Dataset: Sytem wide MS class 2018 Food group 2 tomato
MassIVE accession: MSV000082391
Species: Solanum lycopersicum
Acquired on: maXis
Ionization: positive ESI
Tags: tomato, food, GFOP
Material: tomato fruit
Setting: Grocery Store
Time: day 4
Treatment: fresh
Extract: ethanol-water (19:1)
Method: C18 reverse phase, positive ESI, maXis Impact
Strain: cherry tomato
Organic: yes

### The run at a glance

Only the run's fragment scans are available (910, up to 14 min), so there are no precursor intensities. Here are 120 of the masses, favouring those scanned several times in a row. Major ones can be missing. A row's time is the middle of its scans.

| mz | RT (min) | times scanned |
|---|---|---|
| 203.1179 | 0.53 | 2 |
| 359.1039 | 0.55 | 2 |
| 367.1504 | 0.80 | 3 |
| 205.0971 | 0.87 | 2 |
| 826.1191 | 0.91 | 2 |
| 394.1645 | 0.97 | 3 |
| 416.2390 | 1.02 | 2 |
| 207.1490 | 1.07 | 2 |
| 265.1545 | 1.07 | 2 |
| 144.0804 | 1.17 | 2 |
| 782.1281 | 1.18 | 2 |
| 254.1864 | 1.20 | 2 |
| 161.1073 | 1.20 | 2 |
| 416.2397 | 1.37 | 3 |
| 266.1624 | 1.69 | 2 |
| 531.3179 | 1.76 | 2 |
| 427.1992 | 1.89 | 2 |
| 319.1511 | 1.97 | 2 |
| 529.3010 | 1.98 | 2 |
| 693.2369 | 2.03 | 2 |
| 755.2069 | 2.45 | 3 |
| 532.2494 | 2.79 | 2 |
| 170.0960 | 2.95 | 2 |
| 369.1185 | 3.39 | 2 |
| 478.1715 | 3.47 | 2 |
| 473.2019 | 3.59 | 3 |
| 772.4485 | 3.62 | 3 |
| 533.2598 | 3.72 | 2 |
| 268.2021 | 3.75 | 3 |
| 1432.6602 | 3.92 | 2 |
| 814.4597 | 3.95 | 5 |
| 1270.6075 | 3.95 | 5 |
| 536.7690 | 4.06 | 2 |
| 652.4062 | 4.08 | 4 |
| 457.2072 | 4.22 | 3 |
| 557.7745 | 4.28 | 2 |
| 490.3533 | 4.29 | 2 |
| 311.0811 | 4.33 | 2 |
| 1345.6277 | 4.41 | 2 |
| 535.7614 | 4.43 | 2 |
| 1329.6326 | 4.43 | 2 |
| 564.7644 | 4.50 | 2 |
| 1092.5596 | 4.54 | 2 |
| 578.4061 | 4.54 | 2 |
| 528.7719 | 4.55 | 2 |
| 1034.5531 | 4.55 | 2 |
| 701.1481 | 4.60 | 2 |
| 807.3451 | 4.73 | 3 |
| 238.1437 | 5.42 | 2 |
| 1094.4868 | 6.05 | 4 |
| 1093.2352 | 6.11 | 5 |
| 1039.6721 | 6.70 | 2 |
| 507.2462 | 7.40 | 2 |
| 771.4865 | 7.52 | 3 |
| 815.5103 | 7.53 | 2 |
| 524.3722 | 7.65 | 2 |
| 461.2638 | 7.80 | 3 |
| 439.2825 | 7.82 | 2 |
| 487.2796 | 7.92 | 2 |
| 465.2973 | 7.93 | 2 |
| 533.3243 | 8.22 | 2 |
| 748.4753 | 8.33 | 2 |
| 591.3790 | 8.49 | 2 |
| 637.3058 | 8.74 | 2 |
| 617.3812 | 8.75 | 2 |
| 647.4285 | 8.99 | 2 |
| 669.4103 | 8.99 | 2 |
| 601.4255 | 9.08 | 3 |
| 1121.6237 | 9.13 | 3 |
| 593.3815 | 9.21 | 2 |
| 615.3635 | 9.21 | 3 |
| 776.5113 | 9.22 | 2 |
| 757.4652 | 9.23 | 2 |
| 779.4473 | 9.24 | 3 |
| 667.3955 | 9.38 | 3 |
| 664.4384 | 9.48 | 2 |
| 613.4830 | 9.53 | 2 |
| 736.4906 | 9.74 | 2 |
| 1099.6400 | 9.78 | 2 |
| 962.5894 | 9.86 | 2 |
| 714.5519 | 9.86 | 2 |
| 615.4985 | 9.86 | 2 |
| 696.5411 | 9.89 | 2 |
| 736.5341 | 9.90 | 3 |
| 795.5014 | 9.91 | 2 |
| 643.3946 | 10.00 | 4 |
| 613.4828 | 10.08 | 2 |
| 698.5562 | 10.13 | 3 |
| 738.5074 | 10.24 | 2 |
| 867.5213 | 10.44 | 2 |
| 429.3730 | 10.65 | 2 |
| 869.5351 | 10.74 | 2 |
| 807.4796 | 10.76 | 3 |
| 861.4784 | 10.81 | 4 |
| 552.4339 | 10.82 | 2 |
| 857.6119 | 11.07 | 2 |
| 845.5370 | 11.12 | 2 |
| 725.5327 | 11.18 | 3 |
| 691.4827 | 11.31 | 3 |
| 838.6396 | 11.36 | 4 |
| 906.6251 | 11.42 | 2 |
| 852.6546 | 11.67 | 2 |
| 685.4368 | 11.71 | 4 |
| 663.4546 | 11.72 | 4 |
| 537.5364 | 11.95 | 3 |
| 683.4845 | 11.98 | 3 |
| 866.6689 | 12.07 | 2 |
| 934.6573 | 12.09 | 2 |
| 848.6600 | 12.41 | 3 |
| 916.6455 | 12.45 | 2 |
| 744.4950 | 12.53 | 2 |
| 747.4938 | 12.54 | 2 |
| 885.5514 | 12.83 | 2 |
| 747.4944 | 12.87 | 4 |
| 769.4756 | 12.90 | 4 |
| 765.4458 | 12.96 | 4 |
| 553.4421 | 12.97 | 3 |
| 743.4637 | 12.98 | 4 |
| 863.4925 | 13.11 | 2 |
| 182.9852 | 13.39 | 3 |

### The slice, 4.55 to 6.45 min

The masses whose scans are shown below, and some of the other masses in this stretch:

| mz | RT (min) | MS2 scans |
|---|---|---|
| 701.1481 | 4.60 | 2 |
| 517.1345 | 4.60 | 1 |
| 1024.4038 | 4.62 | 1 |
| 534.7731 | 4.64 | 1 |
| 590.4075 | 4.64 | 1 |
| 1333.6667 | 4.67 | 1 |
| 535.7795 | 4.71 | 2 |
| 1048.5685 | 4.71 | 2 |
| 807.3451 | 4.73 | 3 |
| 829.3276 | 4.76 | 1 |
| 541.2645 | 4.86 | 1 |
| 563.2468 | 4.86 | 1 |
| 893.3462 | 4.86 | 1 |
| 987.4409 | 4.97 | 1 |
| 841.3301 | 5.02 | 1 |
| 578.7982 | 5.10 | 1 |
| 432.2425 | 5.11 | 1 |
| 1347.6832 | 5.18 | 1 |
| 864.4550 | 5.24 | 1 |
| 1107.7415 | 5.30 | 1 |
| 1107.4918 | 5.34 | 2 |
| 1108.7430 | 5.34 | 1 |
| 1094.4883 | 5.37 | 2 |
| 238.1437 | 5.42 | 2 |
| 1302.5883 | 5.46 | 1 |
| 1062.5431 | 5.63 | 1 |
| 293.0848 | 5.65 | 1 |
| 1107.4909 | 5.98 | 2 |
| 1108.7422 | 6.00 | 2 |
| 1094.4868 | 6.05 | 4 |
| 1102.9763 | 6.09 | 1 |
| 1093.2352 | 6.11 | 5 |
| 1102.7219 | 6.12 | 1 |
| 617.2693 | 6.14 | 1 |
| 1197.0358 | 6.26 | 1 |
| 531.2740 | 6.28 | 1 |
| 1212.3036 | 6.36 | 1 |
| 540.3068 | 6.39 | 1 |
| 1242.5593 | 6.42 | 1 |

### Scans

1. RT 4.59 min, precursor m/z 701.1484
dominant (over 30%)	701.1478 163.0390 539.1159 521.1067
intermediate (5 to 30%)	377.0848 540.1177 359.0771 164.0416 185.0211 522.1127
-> Tentatively 3,4,5-tricaffeoylquinic acid, O=C(C=Cc1ccc(O)c(O)c1)OC1CC(O)(C(=O)O)CC(OC(=O)C=Cc2ccc(O)c(O)c2)C1OC(=O)C=Cc1ccc(O)c(O)c1 (C34H30O15, [M+Na]+). Likely class: Organooxygen compounds.
Annotated peaks: 163.0390 = C9H7O3+ | 185.0211 = C9H6NaO3+ | 359.0771 = C18H15O8+ | 377.0848 = C16H18NaO9+ | 701.1478 = precursor
Ranked candidates for C34H30O15 [M+Na]+: 3,4,5-tricaffeoylquinic acid, O=C(C=Cc1ccc(O)c(O)c1)OC1CC(O)(C(=O)O)CC(OC(=O)C=Cc2ccc(O)c(O)c2)C1OC(=O)C=Cc1ccc(O)c(O)c1 (0.52) | 1,3,5-Tricaffeoylquinic acid, O=C(C=Cc1ccc(O)c(O)c1)OC1CC(OC(=O)C=Cc2ccc(O)c(O)c2)(C(=O)O)CC(OC(=O)C=Cc2ccc(O)c(O)c2)C1O (0.11) | O=C(C=Cc1ccc(O)c(O)c1)OC1CC(OC(=O)C=Cc2ccc(O)c(O)c2)(C(=O)O)CC(O)C1OC(=O)C=Cc1ccc(O)c(O)c1 (0.05) | O=C(C=Cc1ccc(O)c(O)c1)OC1CCC(O)(C(=O)O)C(OC(=O)C=Cc2ccc(O)c(O)c2)C1OC(=O)C=Cc1ccc(O)c(O)c1 (0.05) | not listed (0.27)

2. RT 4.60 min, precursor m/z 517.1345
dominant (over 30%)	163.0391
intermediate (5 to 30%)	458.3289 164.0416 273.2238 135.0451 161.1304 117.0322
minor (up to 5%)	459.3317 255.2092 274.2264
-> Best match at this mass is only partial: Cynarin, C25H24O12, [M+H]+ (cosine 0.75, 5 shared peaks).

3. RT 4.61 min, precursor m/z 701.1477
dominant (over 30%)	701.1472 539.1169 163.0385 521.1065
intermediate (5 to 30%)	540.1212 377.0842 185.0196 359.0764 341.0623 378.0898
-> Tentatively 3,4,5-tricaffeoylquinic acid, O=C(C=Cc1ccc(O)c(O)c1)OC1CC(O)(C(=O)O)CC(OC(=O)C=Cc2ccc(O)c(O)c2)C1OC(=O)C=Cc1ccc(O)c(O)c1 (C34H30O15, [M+Na]+). Likely class: Organooxygen compounds.
Annotated peaks: 163.0385 = C9H7O3+ | 341.0623 = C16H14NaO7+ | 359.0764 = C18H15O8+ | 377.0842 = C16H18NaO9+ | 701.1472 = precursor
Ranked candidates for C34H30O15 [M+Na]+: 3,4,5-tricaffeoylquinic acid, O=C(C=Cc1ccc(O)c(O)c1)OC1CC(O)(C(=O)O)CC(OC(=O)C=Cc2ccc(O)c(O)c2)C1OC(=O)C=Cc1ccc(O)c(O)c1 (0.51) | 1,3,5-Tricaffeoylquinic acid, O=C(C=Cc1ccc(O)c(O)c1)OC1CC(OC(=O)C=Cc2ccc(O)c(O)c2)(C(=O)O)CC(OC(=O)C=Cc2ccc(O)c(O)c2)C1O (0.11) | O=C(C=Cc1ccc(O)c(O)c1)OC1CC(OC(=O)C=Cc2ccc(O)c(O)c2)(C(=O)O)CC(O)C1OC(=O)C=Cc1ccc(O)c(O)c1 (0.05) | O=C(C=Cc1ccc(O)c(O)c1)OC1CCC(O)(C(=O)O)C(OC(=O)C=Cc2ccc(O)c(O)c2)C1OC(=O)C=Cc1ccc(O)c(O)c1 (0.05) | not listed (0.28)

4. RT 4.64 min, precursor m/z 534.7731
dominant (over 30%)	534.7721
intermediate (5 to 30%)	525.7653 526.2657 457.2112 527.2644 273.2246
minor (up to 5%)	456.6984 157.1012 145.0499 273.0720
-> Low-mass fragments fit 157.1012 C12H13+.

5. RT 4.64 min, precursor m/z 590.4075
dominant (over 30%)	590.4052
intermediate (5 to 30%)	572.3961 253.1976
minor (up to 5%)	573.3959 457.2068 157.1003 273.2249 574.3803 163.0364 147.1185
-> Mass differences fit H2O to 572.3961.

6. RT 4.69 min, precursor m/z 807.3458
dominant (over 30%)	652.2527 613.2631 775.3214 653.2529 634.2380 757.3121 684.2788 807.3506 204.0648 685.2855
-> [M+H]+ of C41H50N4O13; a weak lead is C=CC1=C(C)C(Cc2[nH]c(C3c4[nH]c(Cc5[nH]c(C=O)c(C)c5CCOC5OC(CO)C(O)C(O)C5O)c(C)c4C(=O)C3C(=O)OC)c(CCC(=O)O)c2C)NC1=O or something close to it. Likely class: Tetrapyrroles and derivatives.
Annotated peaks: 204.0648 = C11H10NO3+ | 634.2380 = C33H36N3O10+ loss of C8H15NO3 | 652.2527 = C38H38NO9+ | 684.2788 = C39H42NO10+ loss of C2H9N3O3 | 807.3506 = precursor

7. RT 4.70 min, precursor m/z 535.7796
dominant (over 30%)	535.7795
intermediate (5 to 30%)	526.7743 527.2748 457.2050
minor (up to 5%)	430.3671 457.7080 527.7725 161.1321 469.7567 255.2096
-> Low-mass fragments fit 161.1321 C12H17+.

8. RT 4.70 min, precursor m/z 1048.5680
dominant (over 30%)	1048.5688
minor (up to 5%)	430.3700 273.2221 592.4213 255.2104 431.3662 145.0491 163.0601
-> Likely formula C51H85NO21 ([M+H]+, ion C51H86NO21+). Likely class: Steroids and steroid derivatives.
Annotated peaks: 145.0491 = C6H9O4+ | 163.0601 = C6H11O5+ | 255.2104 = C19H27+ | 273.2221 = C19H29O+ | 431.3662 = C32H47+ | 592.4213 = C34H58NO7+ | 1048.5688 = precursor
Ranked candidates for C51H85NO21 [M+H]+: CC1CCC2(OC3CC4C5CCC6CC(OC7OC(CO)C(OC8OC(CO)C(O)C(OC9OCC(O)C(O)C9O)C8OC8OC(CO)C(O)C(O)C8O)C(O)C7O)CCC6(C)C5CCC4(C)C3C2C)N(C)C1 (in silico) (0.13) | not listed (0.87)

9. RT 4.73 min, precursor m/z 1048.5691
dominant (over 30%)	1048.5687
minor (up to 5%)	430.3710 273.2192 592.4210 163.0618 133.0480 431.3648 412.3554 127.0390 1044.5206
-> Best ion formula, uncertain: C51H86NO21+. This scan alone may not settle the call.

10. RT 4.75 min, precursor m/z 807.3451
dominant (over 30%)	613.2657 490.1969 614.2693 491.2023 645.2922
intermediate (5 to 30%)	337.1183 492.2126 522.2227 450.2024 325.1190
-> [M+H]+ of C41H50N4O13; a weak lead is C=CC1=C(C)C(Cc2[nH]c(C3c4[nH]c(Cc5[nH]c(C=O)c(C)c5CCOC5OC(CO)C(O)C(O)C5O)c(C)c4C(=O)C3C(=O)OC)c(CCC(=O)O)c2C)NC1=O or something close to it. Likely class: Tetrapyrroles and derivatives.
Annotated peaks: 325.1190 = C18H17N2O4+ | 337.1183 = C19H17N2O4+ | 450.2024 = C25H28N3O5+ | 490.1969 = C27H28N3O6+ | 491.2023 = C24H31N2O9+ | 492.2126 = C27H30N3O6+ | 522.2227 = C28H32N3O7+ | 645.2922 = C35H41N4O8+ loss of C6H10O5

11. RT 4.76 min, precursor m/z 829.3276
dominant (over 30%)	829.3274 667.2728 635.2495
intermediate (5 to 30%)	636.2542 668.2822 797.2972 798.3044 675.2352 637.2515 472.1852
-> Appears at about the same time as scan 6, and the two masses fit one molecule, C41H50N4O13, as [M+H]+ there and [M+Na]+ here. That would make the ion C41H50N4NaO13+.
Annotated peaks: 667.2728 = C35H40N4NaO8+ loss of C6H10O5 | 675.2352 = C39H35N2O9+ | 797.2972 = C40H46N4NaO12+ loss of CH4O | 798.3044 = C40H47N4NaO12+• | 829.3274 = precursor
Ranked candidates for C41H50N4O13 [M+Na]+: C=CC1=C(C)C(Cc2[nH]c(C3c4[nH]c(Cc5[nH]c(C=O)c(C)c5CCOC5OC(CO)C(O)C(O)C5O)c(C)c4C(=O)C3C(=O)OC)c(CCC(=O)O)c2C)NC1=O (0.17) | not listed (0.83)

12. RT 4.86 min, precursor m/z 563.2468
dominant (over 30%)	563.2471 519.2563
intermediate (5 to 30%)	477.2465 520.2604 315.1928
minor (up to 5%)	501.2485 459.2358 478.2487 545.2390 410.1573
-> Likely formula C27H40O11 ([M+Na]+, ion C27H40NaO11+).
Annotated peaks: 315.1928 = C18H28NaO3+ | 477.2465 = C24H38NaO8+ loss of C3H2O3 | 519.2563 = C26H40NaO9+ loss of CO2 | 563.2471 = precursor

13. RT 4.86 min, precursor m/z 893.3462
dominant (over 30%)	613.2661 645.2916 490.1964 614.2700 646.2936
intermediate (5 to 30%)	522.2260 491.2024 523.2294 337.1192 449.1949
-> Likely formula C44H52N4O16 ([M+H]+, ion C44H53N4O16+). Likely class: Tetrapyrroles and derivatives.
Annotated peaks: 449.1949 = C27H29O6+ | 490.1964 = C27H28N3O6+ | 522.2260 = C33H32NO5+ | 523.2294 = C25H35N2O10+
Ranked candidates for C44H52N4O16 [M+H]+: C=CC1=C(C)C(Cc2[nH]c(C3c4[nH]c(Cc5[nH]c(C=O)c(C)c5CCOC5OC(COC(=O)CC(=O)O)C(O)C(O)C5O)c(C)c4C(=O)C3C(=O)OC)c(CCC(=O)O)c2C)NC1=O (in silico) (0.15) | not listed (0.85)

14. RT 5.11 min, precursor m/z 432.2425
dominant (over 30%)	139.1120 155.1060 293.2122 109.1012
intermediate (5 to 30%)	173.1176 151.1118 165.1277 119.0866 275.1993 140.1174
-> Low-mass fragments fit 173.1176 C9H17O3+, 165.1277 C11H17O+, 151.1118 C10H15O+, 139.1120 C9H15O+, 109.1012 C8H13+.

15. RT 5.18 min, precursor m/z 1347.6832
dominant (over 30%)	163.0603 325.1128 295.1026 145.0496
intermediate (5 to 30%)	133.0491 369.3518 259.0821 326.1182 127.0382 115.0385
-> Low-mass fragments fit 145.0496 C6H9O4+, 115.0385 C5H7O3+.

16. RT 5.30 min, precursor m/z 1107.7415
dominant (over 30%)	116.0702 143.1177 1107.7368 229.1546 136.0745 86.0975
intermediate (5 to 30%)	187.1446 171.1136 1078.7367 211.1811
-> Low-mass fragments fit 143.1177 C7H15N2O+, 116.0702 C5H10NO2+.

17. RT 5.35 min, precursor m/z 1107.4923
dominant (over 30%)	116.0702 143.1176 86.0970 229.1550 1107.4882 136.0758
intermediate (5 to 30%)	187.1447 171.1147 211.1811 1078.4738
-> Low-mass fragments fit 143.1176 C7H15N2O+, 136.0758 C8H10NO+, 116.0702 C5H10NO2+, 86.0970 C5H12N+. Possible markers: 136.0758 (tyrosine immonium), 86.0970 (leucine or isoleucine immonium).

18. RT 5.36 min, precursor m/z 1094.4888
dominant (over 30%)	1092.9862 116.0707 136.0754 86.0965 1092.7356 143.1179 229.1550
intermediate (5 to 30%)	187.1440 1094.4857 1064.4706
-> Low-mass fragments fit 143.1179 C7H15N2O+, 136.0754 C8H10NO+, 116.0707 C5H10NO2+, 86.0965 C5H12N+. Possible markers: 136.0754 (tyrosine immonium), 86.0965 (leucine or isoleucine immonium).

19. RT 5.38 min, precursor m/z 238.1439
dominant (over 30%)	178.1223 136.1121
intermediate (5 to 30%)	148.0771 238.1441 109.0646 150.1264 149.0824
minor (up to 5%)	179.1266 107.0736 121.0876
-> Likely formula C13H19NO3 ([M+H]+, ion C13H20NO3+).
Annotated peaks: 109.0646 = C7H9O+ loss of C6H11NO2 | 136.1121 = C9H14N+ loss of C4H6O3 | 178.1223 = C11H16NO+ loss of C2H4O2 | 238.1441 = precursor

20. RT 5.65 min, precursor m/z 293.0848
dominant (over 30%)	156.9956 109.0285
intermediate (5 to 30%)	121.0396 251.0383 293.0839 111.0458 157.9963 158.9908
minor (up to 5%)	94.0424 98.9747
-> Formula candidates: C15H15ClFN2O+, score 0.23. Mass differences fit C3H6 to 251.0383. Low-mass fragments fit 109.0285 C6H5O2+.

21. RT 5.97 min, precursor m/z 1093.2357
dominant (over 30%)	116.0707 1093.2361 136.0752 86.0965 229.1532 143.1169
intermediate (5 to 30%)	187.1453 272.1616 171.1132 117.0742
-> Low-mass fragments fit 171.1132 C8H15N2O2+, 136.0752 C8H10NO+, 116.0707 C5H10NO2+, 86.0965 C5H12N+. Possible markers: 136.0752 (tyrosine immonium), 86.0965 (leucine or isoleucine immonium).

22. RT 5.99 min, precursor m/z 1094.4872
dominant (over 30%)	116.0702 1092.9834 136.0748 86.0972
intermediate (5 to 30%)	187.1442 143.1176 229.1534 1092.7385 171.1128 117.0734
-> Low-mass fragments fit 171.1128 C8H15N2O2+, 143.1176 C7H15N2O+, 116.0702 C5H10NO2+.

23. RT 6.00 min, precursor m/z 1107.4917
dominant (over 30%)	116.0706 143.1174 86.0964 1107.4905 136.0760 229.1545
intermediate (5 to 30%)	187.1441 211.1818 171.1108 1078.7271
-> Low-mass fragments fit 143.1174 C7H15N2O+, 136.0760 C8H10NO+, 116.0706 C5H10NO2+, 86.0964 C5H12N+. Possible markers: 136.0760 (tyrosine immonium), 86.0964 (leucine or isoleucine immonium).

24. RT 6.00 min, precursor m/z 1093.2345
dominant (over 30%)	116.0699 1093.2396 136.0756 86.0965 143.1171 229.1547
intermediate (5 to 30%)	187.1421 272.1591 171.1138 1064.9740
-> Low-mass fragments fit 136.0756 C8H10NO+, 116.0699 C5H10NO2+, 86.0965 C5H12N+. Possible markers: 136.0756 (tyrosine immonium), 86.0965 (leucine or isoleucine immonium).

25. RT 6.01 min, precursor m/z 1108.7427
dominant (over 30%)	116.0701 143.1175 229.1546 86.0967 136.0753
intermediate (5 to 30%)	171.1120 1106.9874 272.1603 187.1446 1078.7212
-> Low-mass fragments fit 143.1175 C7H15N2O+, 136.0753 C8H10NO+, 116.0701 C5H10NO2+, 86.0967 C5H12N+. Possible markers: 136.0753 (tyrosine immonium), 86.0967 (leucine or isoleucine immonium).

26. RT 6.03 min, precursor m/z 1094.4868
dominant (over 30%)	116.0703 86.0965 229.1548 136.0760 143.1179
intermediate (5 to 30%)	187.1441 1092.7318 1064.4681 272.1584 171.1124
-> Low-mass fragments fit 171.1124 C8H15N2O2+, 143.1179 C7H15N2O+, 136.0760 C8H10NO+, 116.0703 C5H10NO2+, 86.0965 C5H12N+. Possible markers: 136.0760 (tyrosine immonium), 86.0965 (leucine or isoleucine immonium).

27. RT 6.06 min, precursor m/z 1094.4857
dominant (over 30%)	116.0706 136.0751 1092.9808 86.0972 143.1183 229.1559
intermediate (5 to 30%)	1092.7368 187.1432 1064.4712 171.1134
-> Mass differences fit CH2O to 1064.4712. Low-mass fragments fit 143.1183 C7H15N2O+, 116.0706 C5H10NO2+.

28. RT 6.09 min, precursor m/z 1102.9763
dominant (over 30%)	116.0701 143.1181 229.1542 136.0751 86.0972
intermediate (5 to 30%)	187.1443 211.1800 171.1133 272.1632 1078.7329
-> Low-mass fragments fit 143.1181 C7H15N2O+, 116.0701 C5H10NO2+.

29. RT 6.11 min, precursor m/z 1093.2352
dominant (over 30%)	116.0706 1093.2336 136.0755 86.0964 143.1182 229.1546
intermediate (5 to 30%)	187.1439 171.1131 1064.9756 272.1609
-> Low-mass fragments fit 171.1131 C8H15N2O2+, 143.1182 C7H15N2O+, 136.0755 C8H10NO+, 116.0706 C5H10NO2+, 86.0964 C5H12N+. Possible markers: 136.0755 (tyrosine immonium), 86.0964 (leucine or isoleucine immonium).

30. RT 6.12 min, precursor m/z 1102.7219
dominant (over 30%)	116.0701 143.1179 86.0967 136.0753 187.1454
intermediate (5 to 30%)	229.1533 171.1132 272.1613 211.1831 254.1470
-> Low-mass fragments fit 171.1132 C8H15N2O2+, 143.1179 C7H15N2O+, 136.0753 C8H10NO+, 116.0701 C5H10NO2+, 86.0967 C5H12N+. Possible markers: 136.0753 (tyrosine immonium), 86.0967 (leucine or isoleucine immonium).

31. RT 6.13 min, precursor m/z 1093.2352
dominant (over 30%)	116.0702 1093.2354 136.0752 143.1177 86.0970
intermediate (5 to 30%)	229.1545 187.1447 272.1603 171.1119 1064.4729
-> Low-mass fragments fit 143.1177 C7H15N2O+, 116.0702 C5H10NO2+, 86.0970 C5H12N+. Possible markers: 86.0970 (leucine or isoleucine immonium).

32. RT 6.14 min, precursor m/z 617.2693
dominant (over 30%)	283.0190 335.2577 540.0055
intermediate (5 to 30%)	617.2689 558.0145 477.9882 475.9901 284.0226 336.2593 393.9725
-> Likely formula C27H47O12P ([M+Na]+, ion C27H47NaO12P+). Likely class: Glycerophospholipids.
Annotated peaks: 283.0190 = C6H13NaO9P+ | 335.2577 = C21H35O3+ | 617.2689 = precursor

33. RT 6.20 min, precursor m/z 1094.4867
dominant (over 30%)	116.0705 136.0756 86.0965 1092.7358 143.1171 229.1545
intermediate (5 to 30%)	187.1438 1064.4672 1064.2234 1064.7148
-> Low-mass fragments fit 136.0756 C8H10NO+, 116.0705 C5H10NO2+, 86.0965 C5H12N+. Possible markers: 136.0756 (tyrosine immonium), 86.0965 (leucine or isoleucine immonium).

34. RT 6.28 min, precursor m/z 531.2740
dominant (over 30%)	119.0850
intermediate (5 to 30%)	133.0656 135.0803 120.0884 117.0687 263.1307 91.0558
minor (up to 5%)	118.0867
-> Low-mass fragments fit 135.0803 C9H11O+, 119.0850 C9H11+.

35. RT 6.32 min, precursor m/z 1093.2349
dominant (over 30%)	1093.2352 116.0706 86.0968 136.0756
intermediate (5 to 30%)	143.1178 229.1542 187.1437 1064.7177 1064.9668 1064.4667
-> Low-mass fragments fit 143.1178 C7H15N2O+, 136.0756 C8H10NO+, 116.0706 C5H10NO2+, 86.0968 C5H12N+. Possible markers: 136.0756 (tyrosine immonium), 86.0968 (leucine or isoleucine immonium).

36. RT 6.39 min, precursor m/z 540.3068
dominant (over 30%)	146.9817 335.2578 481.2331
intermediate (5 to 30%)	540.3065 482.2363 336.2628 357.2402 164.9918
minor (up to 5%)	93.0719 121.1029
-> Likely formula C26H48NO7P ([M+Na]+, ion C26H48NNaO7P+). Likely class: Glycerophospholipids.
Annotated peaks: 146.9817 = C2H5NaO4P+ | 164.9918 = C2H7NaO5P+ | 335.2578 = C21H35O3+ | 481.2331 = C23H39NaO7P+ loss of C3H9N | 540.3065 = precursor

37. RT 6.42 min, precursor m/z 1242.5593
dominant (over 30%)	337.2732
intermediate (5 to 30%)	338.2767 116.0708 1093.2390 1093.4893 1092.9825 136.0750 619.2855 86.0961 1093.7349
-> Low-mass fragments fit 116.0708 C5H10NO2+, 86.0961 C5H12N+.

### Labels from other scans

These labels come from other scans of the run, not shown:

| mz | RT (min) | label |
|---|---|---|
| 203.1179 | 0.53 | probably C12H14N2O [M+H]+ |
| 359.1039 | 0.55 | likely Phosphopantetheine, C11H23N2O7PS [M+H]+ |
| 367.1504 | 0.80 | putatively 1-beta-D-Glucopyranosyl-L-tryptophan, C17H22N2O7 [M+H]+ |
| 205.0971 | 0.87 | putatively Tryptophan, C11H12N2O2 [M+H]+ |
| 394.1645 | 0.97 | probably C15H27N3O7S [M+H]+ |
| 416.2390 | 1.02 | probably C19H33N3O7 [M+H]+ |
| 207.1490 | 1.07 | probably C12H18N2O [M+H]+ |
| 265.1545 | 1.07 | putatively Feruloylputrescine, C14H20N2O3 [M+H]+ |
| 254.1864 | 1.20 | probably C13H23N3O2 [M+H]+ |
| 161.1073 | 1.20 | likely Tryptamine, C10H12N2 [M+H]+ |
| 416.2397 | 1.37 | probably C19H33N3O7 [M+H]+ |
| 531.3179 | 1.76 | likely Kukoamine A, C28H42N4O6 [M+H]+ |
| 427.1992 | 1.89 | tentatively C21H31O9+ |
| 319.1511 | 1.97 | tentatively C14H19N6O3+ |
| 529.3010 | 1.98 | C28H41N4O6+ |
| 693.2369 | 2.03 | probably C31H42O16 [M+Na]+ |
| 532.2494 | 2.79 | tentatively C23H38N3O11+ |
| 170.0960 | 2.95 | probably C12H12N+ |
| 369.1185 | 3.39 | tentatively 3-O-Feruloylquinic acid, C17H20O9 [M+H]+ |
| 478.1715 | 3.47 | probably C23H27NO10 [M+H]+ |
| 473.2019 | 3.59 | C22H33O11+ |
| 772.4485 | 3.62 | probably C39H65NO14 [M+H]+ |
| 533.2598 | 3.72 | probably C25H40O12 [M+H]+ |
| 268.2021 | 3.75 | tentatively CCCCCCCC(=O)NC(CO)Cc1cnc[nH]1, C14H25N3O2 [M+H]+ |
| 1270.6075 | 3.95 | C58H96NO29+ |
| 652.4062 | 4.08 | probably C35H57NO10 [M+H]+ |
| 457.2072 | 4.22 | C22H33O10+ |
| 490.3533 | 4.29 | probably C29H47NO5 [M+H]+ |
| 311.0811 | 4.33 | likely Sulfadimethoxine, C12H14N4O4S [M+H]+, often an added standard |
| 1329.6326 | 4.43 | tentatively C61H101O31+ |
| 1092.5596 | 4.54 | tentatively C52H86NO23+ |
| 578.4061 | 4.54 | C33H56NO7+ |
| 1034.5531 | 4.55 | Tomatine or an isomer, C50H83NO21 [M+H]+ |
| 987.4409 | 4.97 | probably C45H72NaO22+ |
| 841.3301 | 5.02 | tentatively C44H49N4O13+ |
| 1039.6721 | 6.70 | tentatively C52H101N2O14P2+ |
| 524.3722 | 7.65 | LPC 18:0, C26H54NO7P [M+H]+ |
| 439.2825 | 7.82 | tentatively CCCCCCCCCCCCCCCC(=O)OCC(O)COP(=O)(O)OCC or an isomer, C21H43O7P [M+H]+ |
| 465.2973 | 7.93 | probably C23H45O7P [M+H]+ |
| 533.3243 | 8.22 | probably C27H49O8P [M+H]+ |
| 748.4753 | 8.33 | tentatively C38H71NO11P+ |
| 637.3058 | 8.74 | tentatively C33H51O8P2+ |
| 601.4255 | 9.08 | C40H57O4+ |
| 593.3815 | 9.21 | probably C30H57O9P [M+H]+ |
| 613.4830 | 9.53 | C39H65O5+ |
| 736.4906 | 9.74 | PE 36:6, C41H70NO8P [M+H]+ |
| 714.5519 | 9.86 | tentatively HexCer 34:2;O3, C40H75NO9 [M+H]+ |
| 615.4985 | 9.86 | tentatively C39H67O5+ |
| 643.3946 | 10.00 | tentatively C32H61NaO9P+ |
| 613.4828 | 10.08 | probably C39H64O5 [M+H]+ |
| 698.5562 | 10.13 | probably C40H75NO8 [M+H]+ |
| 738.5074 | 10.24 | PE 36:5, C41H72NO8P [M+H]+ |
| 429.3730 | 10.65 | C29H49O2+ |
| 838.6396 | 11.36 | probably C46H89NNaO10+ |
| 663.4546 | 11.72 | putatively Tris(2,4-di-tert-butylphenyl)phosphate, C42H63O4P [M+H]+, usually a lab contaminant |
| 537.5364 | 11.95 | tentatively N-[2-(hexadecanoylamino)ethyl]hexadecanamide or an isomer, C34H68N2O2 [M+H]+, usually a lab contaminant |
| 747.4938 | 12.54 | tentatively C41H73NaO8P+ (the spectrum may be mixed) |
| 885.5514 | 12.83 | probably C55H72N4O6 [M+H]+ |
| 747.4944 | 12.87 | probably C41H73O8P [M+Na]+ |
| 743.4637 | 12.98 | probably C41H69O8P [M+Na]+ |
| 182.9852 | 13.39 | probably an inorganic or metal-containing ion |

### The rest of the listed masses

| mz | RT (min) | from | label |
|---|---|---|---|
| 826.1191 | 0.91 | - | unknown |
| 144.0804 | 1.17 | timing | probably [M+H-NH3]+ of the molecule that gives 161.1073 (likely Tryptamine) |
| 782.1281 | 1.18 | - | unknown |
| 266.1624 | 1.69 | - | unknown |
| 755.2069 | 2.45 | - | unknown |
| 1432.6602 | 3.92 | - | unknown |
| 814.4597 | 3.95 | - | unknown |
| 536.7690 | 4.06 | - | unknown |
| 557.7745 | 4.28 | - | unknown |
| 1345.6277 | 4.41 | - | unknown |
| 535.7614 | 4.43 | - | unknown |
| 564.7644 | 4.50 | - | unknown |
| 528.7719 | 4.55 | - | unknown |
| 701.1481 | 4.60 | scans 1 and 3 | tentatively 3,4,5-tricaffeoylquinic acid, C34H30O15 [M+Na]+ |
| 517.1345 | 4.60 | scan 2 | unknown |
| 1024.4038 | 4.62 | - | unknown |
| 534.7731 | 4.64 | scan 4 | unknown |
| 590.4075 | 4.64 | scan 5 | unknown |
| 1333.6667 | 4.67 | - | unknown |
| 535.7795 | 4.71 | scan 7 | unknown |
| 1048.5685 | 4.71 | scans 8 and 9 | probably C51H85NO21 [M+H]+ |
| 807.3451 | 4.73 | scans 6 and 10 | tentatively C=CC1=C(C)C(Cc2[nH]c(C3c4[nH]c(Cc5[nH]c(C=O)c(C)c5CCOC5OC(CO)C(O)C(O)C5O)c(C)c4C(=O)C3C(=O)OC)c(CCC(=O)O)c2C)NC1=O or an isomer, C41H50N4O13 [M+H]+ |
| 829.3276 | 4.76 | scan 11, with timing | probably [M+Na]+ of the molecule that gives 807.3451 (C41H50N4O13) |
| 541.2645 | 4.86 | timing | probably [M+H]+ of the molecule that gives 563.2468 (C27H40O11) |
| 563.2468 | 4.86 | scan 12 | probably C27H40O11 [M+Na]+ |
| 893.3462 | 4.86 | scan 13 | probably C44H52N4O16 [M+H]+ |
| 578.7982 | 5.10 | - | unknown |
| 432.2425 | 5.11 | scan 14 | unknown |
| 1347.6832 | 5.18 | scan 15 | unknown |
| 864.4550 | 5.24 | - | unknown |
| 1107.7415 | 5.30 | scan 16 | unknown |
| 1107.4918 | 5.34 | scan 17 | unknown |
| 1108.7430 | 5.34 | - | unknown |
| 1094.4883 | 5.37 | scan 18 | unknown |
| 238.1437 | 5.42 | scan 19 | probably C13H19NO3 [M+H]+ |
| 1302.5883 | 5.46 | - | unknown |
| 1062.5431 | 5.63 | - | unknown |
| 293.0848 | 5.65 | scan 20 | unknown |
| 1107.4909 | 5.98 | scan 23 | unknown |
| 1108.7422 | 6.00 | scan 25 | unknown |
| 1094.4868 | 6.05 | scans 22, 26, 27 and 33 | unknown |
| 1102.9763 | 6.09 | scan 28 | unknown |
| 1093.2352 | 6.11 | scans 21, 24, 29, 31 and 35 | unknown |
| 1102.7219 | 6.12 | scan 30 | unknown |
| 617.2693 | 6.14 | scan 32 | probably C27H47O12P [M+Na]+ |
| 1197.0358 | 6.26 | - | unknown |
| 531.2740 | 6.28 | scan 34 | unknown |
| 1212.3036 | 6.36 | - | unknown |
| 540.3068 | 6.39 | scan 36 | probably C26H48NO7P [M+Na]+ |
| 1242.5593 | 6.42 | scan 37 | unknown |
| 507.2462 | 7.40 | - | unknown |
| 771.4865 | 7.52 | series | probably an ethoxylated polymer, in a series with steps of C2H4O |
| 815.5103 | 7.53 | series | probably an ethoxylated polymer, in a series with steps of C2H4O |
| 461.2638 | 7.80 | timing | probably [M+Na]+ of the molecule that gives 439.2825 (tentatively CCCCCCCCCCCCCCCC(=O)OCC(O)COP(=O)(O)OCC or an isomer) |
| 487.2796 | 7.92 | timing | probably [M+Na]+ of the molecule that gives 465.2973 (C23H45O7P) |
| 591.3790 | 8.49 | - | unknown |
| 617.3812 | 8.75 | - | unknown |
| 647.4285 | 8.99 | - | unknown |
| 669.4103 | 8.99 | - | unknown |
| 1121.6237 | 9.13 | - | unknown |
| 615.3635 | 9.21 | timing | probably [M+Na]+ of the molecule that gives 593.3815 (C30H57O9P) |
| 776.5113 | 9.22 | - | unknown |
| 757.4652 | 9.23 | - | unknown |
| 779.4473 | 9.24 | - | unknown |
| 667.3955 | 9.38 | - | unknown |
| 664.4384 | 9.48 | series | probably an ethoxylated polymer, in a series with steps of C2H4O |
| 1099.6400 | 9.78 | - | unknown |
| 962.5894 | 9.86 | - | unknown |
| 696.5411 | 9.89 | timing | probably [M+H-H2O]+ of the molecule that gives 714.5519 (tentatively HexCer 34:2;O3) |
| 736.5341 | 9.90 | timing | probably [M+Na]+ of the molecule that gives 714.5519 (tentatively HexCer 34:2;O3) |
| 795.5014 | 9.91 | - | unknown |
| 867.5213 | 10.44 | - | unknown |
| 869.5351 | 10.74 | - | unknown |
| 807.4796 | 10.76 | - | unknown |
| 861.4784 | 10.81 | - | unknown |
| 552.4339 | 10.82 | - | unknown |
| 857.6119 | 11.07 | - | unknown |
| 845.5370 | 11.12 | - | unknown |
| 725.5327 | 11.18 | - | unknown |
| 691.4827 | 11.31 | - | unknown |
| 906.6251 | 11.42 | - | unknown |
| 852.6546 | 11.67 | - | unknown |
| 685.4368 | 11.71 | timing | probably [M+Na]+ of the molecule that gives 663.4546 (putatively Tris(2,4-di-tert-butylphenyl)phosphate), usually a lab contaminant |
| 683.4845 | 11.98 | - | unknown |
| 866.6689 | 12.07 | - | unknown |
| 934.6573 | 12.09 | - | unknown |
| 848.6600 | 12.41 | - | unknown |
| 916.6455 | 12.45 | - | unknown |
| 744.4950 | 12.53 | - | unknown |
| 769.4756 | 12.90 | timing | probably [M+2Na-H]+ of the molecule that gives 747.4944 (C41H73O8P) |
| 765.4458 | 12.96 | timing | probably [M+2Na-H]+ of the molecule that gives 743.4637 (C41H69O8P) |
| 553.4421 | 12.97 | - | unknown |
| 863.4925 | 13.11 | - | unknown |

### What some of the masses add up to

- At 1.20 min, 2 masses probably come from one molecule, likely Tryptamine (C10H12N2): 161.1073 [M+H]+ and 144.0804 [M+H-NH3]+.
- At 4.73 min, 2 masses probably come from one molecule, tentatively C=CC1=C(C)C(Cc2[nH]c(C3c4[nH]c(Cc5[nH]c(C=O)c(C)c5CCOC5OC(CO)C(O)C(O)C5O)c(C)c4C(=O)C3C(=O)OC)c(CCC(=O)O)c2C)NC1=O or an isomer (C41H50N4O13): 807.3451 [M+H]+ and 829.3276 [M+Na]+.
- At 4.86 min, 2 masses probably come from one molecule, C27H40O11: 563.2468 [M+Na]+ and 541.2645 [M+H]+.
- At 7.82 min, 2 masses probably come from one molecule, tentatively CCCCCCCCCCCCCCCC(=O)OCC(O)COP(=O)(O)OCC or an isomer (C21H43O7P): 439.2825 [M+H]+ and 461.2638 [M+Na]+.
- At 7.93 min, 2 masses probably come from one molecule, C23H45O7P: 465.2973 [M+H]+ and 487.2796 [M+Na]+.
- At 9.21 min, 2 masses probably come from one molecule, C30H57O9P: 593.3815 [M+H]+ and 615.3635 [M+Na]+.
- At 9.86 min, 3 masses probably come from one molecule, tentatively HexCer 34:2;O3 (C40H75NO9): 714.5519 [M+H]+, 736.5341 [M+Na]+ and 696.5411 [M+H-H2O]+.
- At 11.72 min, 2 masses probably come from one molecule, putatively Tris(2,4-di-tert-butylphenyl)phosphate (C42H63O4P), usually a lab contaminant: 663.4546 [M+H]+ and 685.4368 [M+Na]+.
- At 12.87 min, 2 masses probably come from one molecule, C41H73O8P: 747.4944 [M+Na]+ and 769.4756 [M+2Na-H]+.
- At 12.98 min, 2 masses probably come from one molecule, C41H69O8P: 743.4637 [M+Na]+ and 765.4458 [M+2Na-H]+.